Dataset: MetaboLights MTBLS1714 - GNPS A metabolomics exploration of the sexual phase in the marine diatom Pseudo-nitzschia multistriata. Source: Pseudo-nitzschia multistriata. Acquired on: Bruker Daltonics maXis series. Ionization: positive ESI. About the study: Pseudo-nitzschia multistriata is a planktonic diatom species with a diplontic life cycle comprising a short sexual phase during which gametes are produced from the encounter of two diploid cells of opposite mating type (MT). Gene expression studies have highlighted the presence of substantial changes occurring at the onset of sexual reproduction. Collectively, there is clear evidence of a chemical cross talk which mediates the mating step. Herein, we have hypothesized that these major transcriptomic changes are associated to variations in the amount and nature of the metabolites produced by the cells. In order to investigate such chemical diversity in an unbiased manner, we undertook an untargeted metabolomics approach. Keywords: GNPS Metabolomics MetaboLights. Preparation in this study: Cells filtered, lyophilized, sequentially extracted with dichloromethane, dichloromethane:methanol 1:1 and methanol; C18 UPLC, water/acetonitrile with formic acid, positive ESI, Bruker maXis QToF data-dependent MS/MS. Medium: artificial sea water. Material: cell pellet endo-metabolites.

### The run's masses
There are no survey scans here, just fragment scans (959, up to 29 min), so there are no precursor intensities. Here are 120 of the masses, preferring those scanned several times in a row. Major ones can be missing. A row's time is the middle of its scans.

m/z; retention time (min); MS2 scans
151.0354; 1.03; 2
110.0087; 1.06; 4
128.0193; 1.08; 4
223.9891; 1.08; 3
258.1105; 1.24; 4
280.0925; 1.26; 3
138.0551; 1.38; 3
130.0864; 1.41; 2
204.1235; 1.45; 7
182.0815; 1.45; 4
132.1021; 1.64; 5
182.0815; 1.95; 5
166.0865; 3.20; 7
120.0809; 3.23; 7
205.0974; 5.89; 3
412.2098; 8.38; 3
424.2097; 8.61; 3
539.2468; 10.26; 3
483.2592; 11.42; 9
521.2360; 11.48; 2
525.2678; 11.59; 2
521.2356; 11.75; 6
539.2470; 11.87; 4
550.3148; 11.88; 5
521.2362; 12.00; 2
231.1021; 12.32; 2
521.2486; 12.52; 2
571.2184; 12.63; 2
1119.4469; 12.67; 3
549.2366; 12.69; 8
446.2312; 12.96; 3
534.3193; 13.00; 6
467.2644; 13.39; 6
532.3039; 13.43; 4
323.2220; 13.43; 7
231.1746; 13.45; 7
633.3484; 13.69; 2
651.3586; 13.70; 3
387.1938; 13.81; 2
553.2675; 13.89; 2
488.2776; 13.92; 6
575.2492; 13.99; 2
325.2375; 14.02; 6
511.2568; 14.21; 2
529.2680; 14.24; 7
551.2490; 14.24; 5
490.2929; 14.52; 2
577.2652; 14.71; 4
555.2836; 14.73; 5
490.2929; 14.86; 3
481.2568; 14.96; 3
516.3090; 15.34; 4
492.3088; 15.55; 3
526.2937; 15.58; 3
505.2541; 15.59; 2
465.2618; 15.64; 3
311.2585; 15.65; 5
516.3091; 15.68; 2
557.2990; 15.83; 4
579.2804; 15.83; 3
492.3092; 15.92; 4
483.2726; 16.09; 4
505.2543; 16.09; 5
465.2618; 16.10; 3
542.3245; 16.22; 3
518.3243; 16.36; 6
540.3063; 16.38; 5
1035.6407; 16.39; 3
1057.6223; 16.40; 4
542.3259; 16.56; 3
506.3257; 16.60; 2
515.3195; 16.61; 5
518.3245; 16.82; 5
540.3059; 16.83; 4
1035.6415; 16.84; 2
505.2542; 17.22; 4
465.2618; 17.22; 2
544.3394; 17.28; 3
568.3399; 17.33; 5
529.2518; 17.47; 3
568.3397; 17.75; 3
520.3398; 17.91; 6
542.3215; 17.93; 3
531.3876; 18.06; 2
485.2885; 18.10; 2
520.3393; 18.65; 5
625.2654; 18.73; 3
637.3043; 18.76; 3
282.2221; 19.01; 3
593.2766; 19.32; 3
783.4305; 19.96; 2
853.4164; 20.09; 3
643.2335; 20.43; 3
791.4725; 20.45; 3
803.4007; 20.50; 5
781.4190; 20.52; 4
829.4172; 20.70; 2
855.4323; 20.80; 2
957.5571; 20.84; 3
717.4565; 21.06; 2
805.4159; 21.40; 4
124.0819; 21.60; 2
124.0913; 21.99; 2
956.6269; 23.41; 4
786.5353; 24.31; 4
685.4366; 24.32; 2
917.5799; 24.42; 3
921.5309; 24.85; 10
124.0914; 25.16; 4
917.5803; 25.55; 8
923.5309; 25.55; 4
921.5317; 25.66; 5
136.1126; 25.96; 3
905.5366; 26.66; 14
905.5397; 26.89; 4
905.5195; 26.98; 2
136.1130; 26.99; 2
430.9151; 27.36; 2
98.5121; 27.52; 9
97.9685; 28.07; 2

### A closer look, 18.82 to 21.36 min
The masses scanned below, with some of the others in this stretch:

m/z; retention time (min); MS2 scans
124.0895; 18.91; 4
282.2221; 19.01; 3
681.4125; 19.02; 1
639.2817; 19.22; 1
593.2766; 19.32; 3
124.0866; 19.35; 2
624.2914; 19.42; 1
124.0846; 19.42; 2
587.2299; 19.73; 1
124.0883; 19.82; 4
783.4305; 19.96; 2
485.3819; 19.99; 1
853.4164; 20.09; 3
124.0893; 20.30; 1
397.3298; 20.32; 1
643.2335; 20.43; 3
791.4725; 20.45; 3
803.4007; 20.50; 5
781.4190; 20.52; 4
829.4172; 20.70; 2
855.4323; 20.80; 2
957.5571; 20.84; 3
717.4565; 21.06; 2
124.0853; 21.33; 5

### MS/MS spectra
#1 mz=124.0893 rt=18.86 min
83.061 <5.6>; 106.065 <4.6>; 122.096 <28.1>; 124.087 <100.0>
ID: C6H10N3+; most likely C6H9N3 as [M+H]+. No structure assigned.

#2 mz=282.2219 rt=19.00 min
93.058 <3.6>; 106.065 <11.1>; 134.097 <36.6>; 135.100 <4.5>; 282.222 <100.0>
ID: Tentatively DBDPA, CC(C)(C)c1ccc(Nc2ccc(C(C)(C)C)cc2)cc1 or a related isomer (C20H27N, [M+H]+). Estimated probability 0.69.
Assigned peaks:
  106.065 C7H8N+
  134.097 C9H12N+
  282.222 precursor
Possible structures for C20H27N [M+H]+ (probability):
  DBDPA, CC(C)(C)c1ccc(Nc2ccc(C(C)(C)C)cc2)cc1, p=0.45
  N-phenyl-4-(2,4,4-trimethylpentan-2-yl)aniline, CC(C)(C)CC(C)(C)c1ccc(Nc2ccccc2)cc1, p=0.04
  CC(C)(C)c1ccc(CC(C)(C)c2ccc(N)cc2)cc1 (in silico), p=0.03
  none of these, p=0.48

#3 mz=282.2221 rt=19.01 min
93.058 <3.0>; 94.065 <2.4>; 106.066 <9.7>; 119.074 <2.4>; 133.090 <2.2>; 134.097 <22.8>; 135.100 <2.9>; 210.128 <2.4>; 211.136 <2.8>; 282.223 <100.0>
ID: [M+H]+ of C20H27N; best candidate, uncertain: N-phenyl-4-(2,4,4-trimethylpentan-2-yl)aniline, CC(C)(C)CC(C)(C)c1ccc(Nc2ccccc2)cc1. Estimated probability 0.55. Class: Benzene and substituted derivatives.
Assigned peaks:
  93.058 C6H7N+•
  94.065 C6H8N+
  106.066 C7H8N+
  119.074 C8H9N+•
  134.097 C9H12N+
  210.128 C15H16N+ (loss of C5H12)
  211.136 C15H17N+•
  282.223 precursor
Possible structures for C20H27N [M+H]+ (probability):
  N-phenyl-4-(2,4,4-trimethylpentan-2-yl)aniline, CC(C)(C)CC(C)(C)c1ccc(Nc2ccccc2)cc1, p=0.55
  DBDPA, CC(C)(C)c1ccc(Nc2ccc(C(C)(C)C)cc2)cc1, p=0.10
  4-(2-methylheptan-2-yl)-N-phenylaniline, CCCCCC(C)(C)c1ccc(Nc2ccccc2)cc1, p=0.06
  none of these, p=0.29

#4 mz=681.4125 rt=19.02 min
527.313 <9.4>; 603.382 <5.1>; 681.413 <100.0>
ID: [M+Na]+ of C42H58O6; best candidate, uncertain: Fucoxanthin, CC(=O)OC1CC(C)(C)C(=C=CC(C)=CC=CC(C)=CC=CC=C(C)C=CC=C(C)C(=O)CC23OC2(C)CC(O)CC3(C)C)C(C)(O)C1. Estimated probability 0.64. Class: Prenol lipids. This scan alone may not settle the call.
Assigned peaks:
  527.313 C33H44NaO4+
  681.413 precursor
Possible structures for C42H58O6 [M+Na]+ (probability):
  Fucoxanthin, CC(=O)OC1CC(C)(C)C(=C=CC(C)=CC=CC(C)=CC=CC=C(C)C=CC=C(C)C(=O)CC23OC2(C)CC(O)CC3(C)C)C(C)(O)C1, p=0.64
  CC(=O)OC1CC(C)(C)C(=CCC(C)=CC=CC(C)=CC=CC=C(C)C=CC=C(C)C(=O)CC23OC2(C)CC(O)C2CC23C)C(C)(O)C1, p=0.04
  CC(=O)OC1CC(O)C(=C=C(C)C(C)=CC=CC(C)=CC=CC=C(C)C=CC=C(C)C(=O)CC23OC2(C)CC(O)CC3(C)C)C(C)(C)C1, p=0.04
  CC(=O)OC1CC(C)(C)C(=CCC(C)=CC=CC(C)=CC=CC=C(C)C=CC=C(C)C(=O)CC23OC2(C)CC(O)CC32CC2)C(C)(O)C1, p=0.03
  CC(=O)OC1CC(C)(C)C2(C=CC(C)=CC=CC(C)=CC=CC=C(C)C=CC=C(C)C(=O)CC34OC3(C)CC(O)CC4(C)C)OC2(C)C1, p=0.03
  none of these, p=0.22

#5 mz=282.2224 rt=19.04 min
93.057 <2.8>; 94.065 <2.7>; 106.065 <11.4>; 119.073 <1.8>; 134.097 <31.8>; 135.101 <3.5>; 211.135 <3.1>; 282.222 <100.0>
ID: [M+H]+ of C20H27N; best candidate, uncertain: N-phenyl-4-(2,4,4-trimethylpentan-2-yl)aniline, CC(C)(C)CC(C)(C)c1ccc(Nc2ccccc2)cc1. Estimated probability 0.56.
Assigned peaks:
  94.065 C6H8N+
  106.065 C7H8N+
  134.097 C9H12N+
  282.222 precursor
Possible structures for C20H27N [M+H]+ (probability):
  N-phenyl-4-(2,4,4-trimethylpentan-2-yl)aniline, CC(C)(C)CC(C)(C)c1ccc(Nc2ccccc2)cc1, p=0.56
  DBDPA, CC(C)(C)c1ccc(Nc2ccc(C(C)(C)C)cc2)cc1, p=0.10
  4-(2-methylheptan-2-yl)-N-phenylaniline, CCCCCC(C)(C)c1ccc(Nc2ccccc2)cc1, p=0.06
  none of these, p=0.28

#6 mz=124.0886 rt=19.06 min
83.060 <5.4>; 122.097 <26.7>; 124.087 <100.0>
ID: Ion formula probably C6H10N3+.

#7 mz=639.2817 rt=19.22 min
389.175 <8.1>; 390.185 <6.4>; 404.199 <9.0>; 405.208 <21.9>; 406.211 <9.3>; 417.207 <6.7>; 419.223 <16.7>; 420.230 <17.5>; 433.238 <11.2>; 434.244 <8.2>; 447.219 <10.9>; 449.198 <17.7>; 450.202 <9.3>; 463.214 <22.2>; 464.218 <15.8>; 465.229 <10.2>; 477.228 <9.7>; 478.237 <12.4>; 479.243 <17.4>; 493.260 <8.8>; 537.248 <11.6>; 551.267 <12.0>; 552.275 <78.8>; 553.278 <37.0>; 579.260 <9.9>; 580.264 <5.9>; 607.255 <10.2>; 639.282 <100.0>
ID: Precursor loses CH4O to 607.255, C2H4O2 to 579.260, C6H10O5 to 477.228. Ranked ion formulas (unconfirmed): C35H43O11+ 0.36. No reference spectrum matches.

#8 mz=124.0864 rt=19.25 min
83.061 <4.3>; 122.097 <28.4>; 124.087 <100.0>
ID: C6H10N3+; most likely C6H9N3 as [M+H]+. No structure assigned.

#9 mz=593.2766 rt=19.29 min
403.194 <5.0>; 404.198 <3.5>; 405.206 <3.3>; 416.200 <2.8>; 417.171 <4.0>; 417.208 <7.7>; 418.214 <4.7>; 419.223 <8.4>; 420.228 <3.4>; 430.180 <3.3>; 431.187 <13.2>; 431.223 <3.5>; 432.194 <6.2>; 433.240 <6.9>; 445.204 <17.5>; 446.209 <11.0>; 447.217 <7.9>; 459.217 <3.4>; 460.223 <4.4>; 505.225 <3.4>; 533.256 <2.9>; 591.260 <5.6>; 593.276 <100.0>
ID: C35H37N4O5+; most likely C35H36N4O5 as [M+H]+. No structure assigned. Estimated probability 0.80.
Assigned peaks:
  404.198 C24H26N3O3+
  416.200 C30H26NO+
  418.214 C25H28N3O3+
  431.223 C29H27N4+
  460.223 C27H30N3O4+
  505.225 C31H29N4O3+ (loss of C4H8O2)
  533.256 C33H33N4O3+ (loss of C2H4O2)
  593.276 precursor

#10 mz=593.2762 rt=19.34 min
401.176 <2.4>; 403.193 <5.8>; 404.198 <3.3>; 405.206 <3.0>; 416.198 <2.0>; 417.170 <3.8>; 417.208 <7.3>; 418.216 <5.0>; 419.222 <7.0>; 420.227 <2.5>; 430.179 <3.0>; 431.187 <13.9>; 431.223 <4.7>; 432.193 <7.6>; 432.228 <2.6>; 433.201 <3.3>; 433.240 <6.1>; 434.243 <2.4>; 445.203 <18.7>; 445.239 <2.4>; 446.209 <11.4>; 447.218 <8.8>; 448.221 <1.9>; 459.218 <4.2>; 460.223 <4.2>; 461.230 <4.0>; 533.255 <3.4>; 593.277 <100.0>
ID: C35H37N4O5+; most likely C35H36N4O5 as [M+H]+. No structure assigned. Estimated probability 0.82.
Assigned peaks:
  404.198 C24H26N3O3+
  416.198 C25H26N3O3+
  432.193 C25H26N3O4+
  432.228 C26H30N3O3+
  446.209 C26H28N3O4+
  460.223 C27H30N3O4+
  461.230 C29H33O5+
  533.255 C33H33N4O3+ (loss of C2H4O2)
  593.277 precursor

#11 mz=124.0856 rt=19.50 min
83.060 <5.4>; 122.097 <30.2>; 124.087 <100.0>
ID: C6H10N3+; most likely C6H9N3 as [M+H]+. No structure assigned.

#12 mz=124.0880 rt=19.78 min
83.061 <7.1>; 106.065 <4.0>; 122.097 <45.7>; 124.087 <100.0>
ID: C6H10N3+; most likely C6H9N3 as [M+H]+. No structure assigned.

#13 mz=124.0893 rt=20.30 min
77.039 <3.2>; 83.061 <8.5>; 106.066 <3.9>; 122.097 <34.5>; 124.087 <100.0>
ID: C6H10N3+; most likely C6H9N3 as [M+H]+. No structure assigned.

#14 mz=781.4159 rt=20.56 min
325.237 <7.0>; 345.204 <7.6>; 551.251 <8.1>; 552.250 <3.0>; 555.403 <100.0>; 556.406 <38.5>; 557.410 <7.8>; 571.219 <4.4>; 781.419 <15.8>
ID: Ion formula probably C44H61O12+. This ion alone may not settle the call. Estimated probability 0.59.
Assigned peaks:
  325.237 C19H33O4+
  551.251 C28H39O11+
  555.403 C35H55O5+
  571.219 C30H35O11+
  781.419 precursor

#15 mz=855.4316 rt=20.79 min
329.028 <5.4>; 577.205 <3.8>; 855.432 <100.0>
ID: Ion formula probably C48H64NaO12+. This scan alone may not settle the call. Estimated probability 0.88.

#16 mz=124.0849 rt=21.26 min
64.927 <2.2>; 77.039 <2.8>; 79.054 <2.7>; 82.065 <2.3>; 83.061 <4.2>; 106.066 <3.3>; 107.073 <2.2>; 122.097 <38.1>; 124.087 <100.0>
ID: Low-mass fragments fit 82.065 C5H8N+. No formula scored well. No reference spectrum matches.

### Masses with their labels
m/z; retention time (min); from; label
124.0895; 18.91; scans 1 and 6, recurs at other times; probably C6H9N3 [M+H]+ (perhaps background, or a peak's tail)
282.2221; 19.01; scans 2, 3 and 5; tentatively DBDPA or an isomer, C20H27N [M+H]+, usually a lab contaminant
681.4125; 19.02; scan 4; tentatively Fucoxanthin, C42H58O6 [M+Na]+
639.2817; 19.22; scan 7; not assigned
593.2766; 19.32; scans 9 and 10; probably C35H36N4O5 [M+H]+
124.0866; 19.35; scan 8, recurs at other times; probably C6H9N3 [M+H]+ (perhaps background, or a peak's tail)
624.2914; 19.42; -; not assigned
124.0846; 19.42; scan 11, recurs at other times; probably C6H9N3 [M+H]+ (perhaps background, or a peak's tail)
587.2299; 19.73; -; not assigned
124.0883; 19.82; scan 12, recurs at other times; probably C6H9N3 [M+H]+ (perhaps background, or a peak's tail)
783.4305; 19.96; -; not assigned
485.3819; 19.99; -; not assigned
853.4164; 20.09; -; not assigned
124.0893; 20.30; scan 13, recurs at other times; probably C6H9N3 [M+H]+ (perhaps background, or a peak's tail)
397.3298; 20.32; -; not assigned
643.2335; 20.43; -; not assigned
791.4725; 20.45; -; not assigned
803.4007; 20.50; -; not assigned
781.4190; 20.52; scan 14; tentatively C44H61O12+
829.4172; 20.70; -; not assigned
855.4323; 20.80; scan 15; tentatively C48H64NaO12+
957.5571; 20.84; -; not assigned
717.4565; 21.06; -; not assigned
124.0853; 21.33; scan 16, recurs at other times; not assigned (perhaps background, or a peak's tail)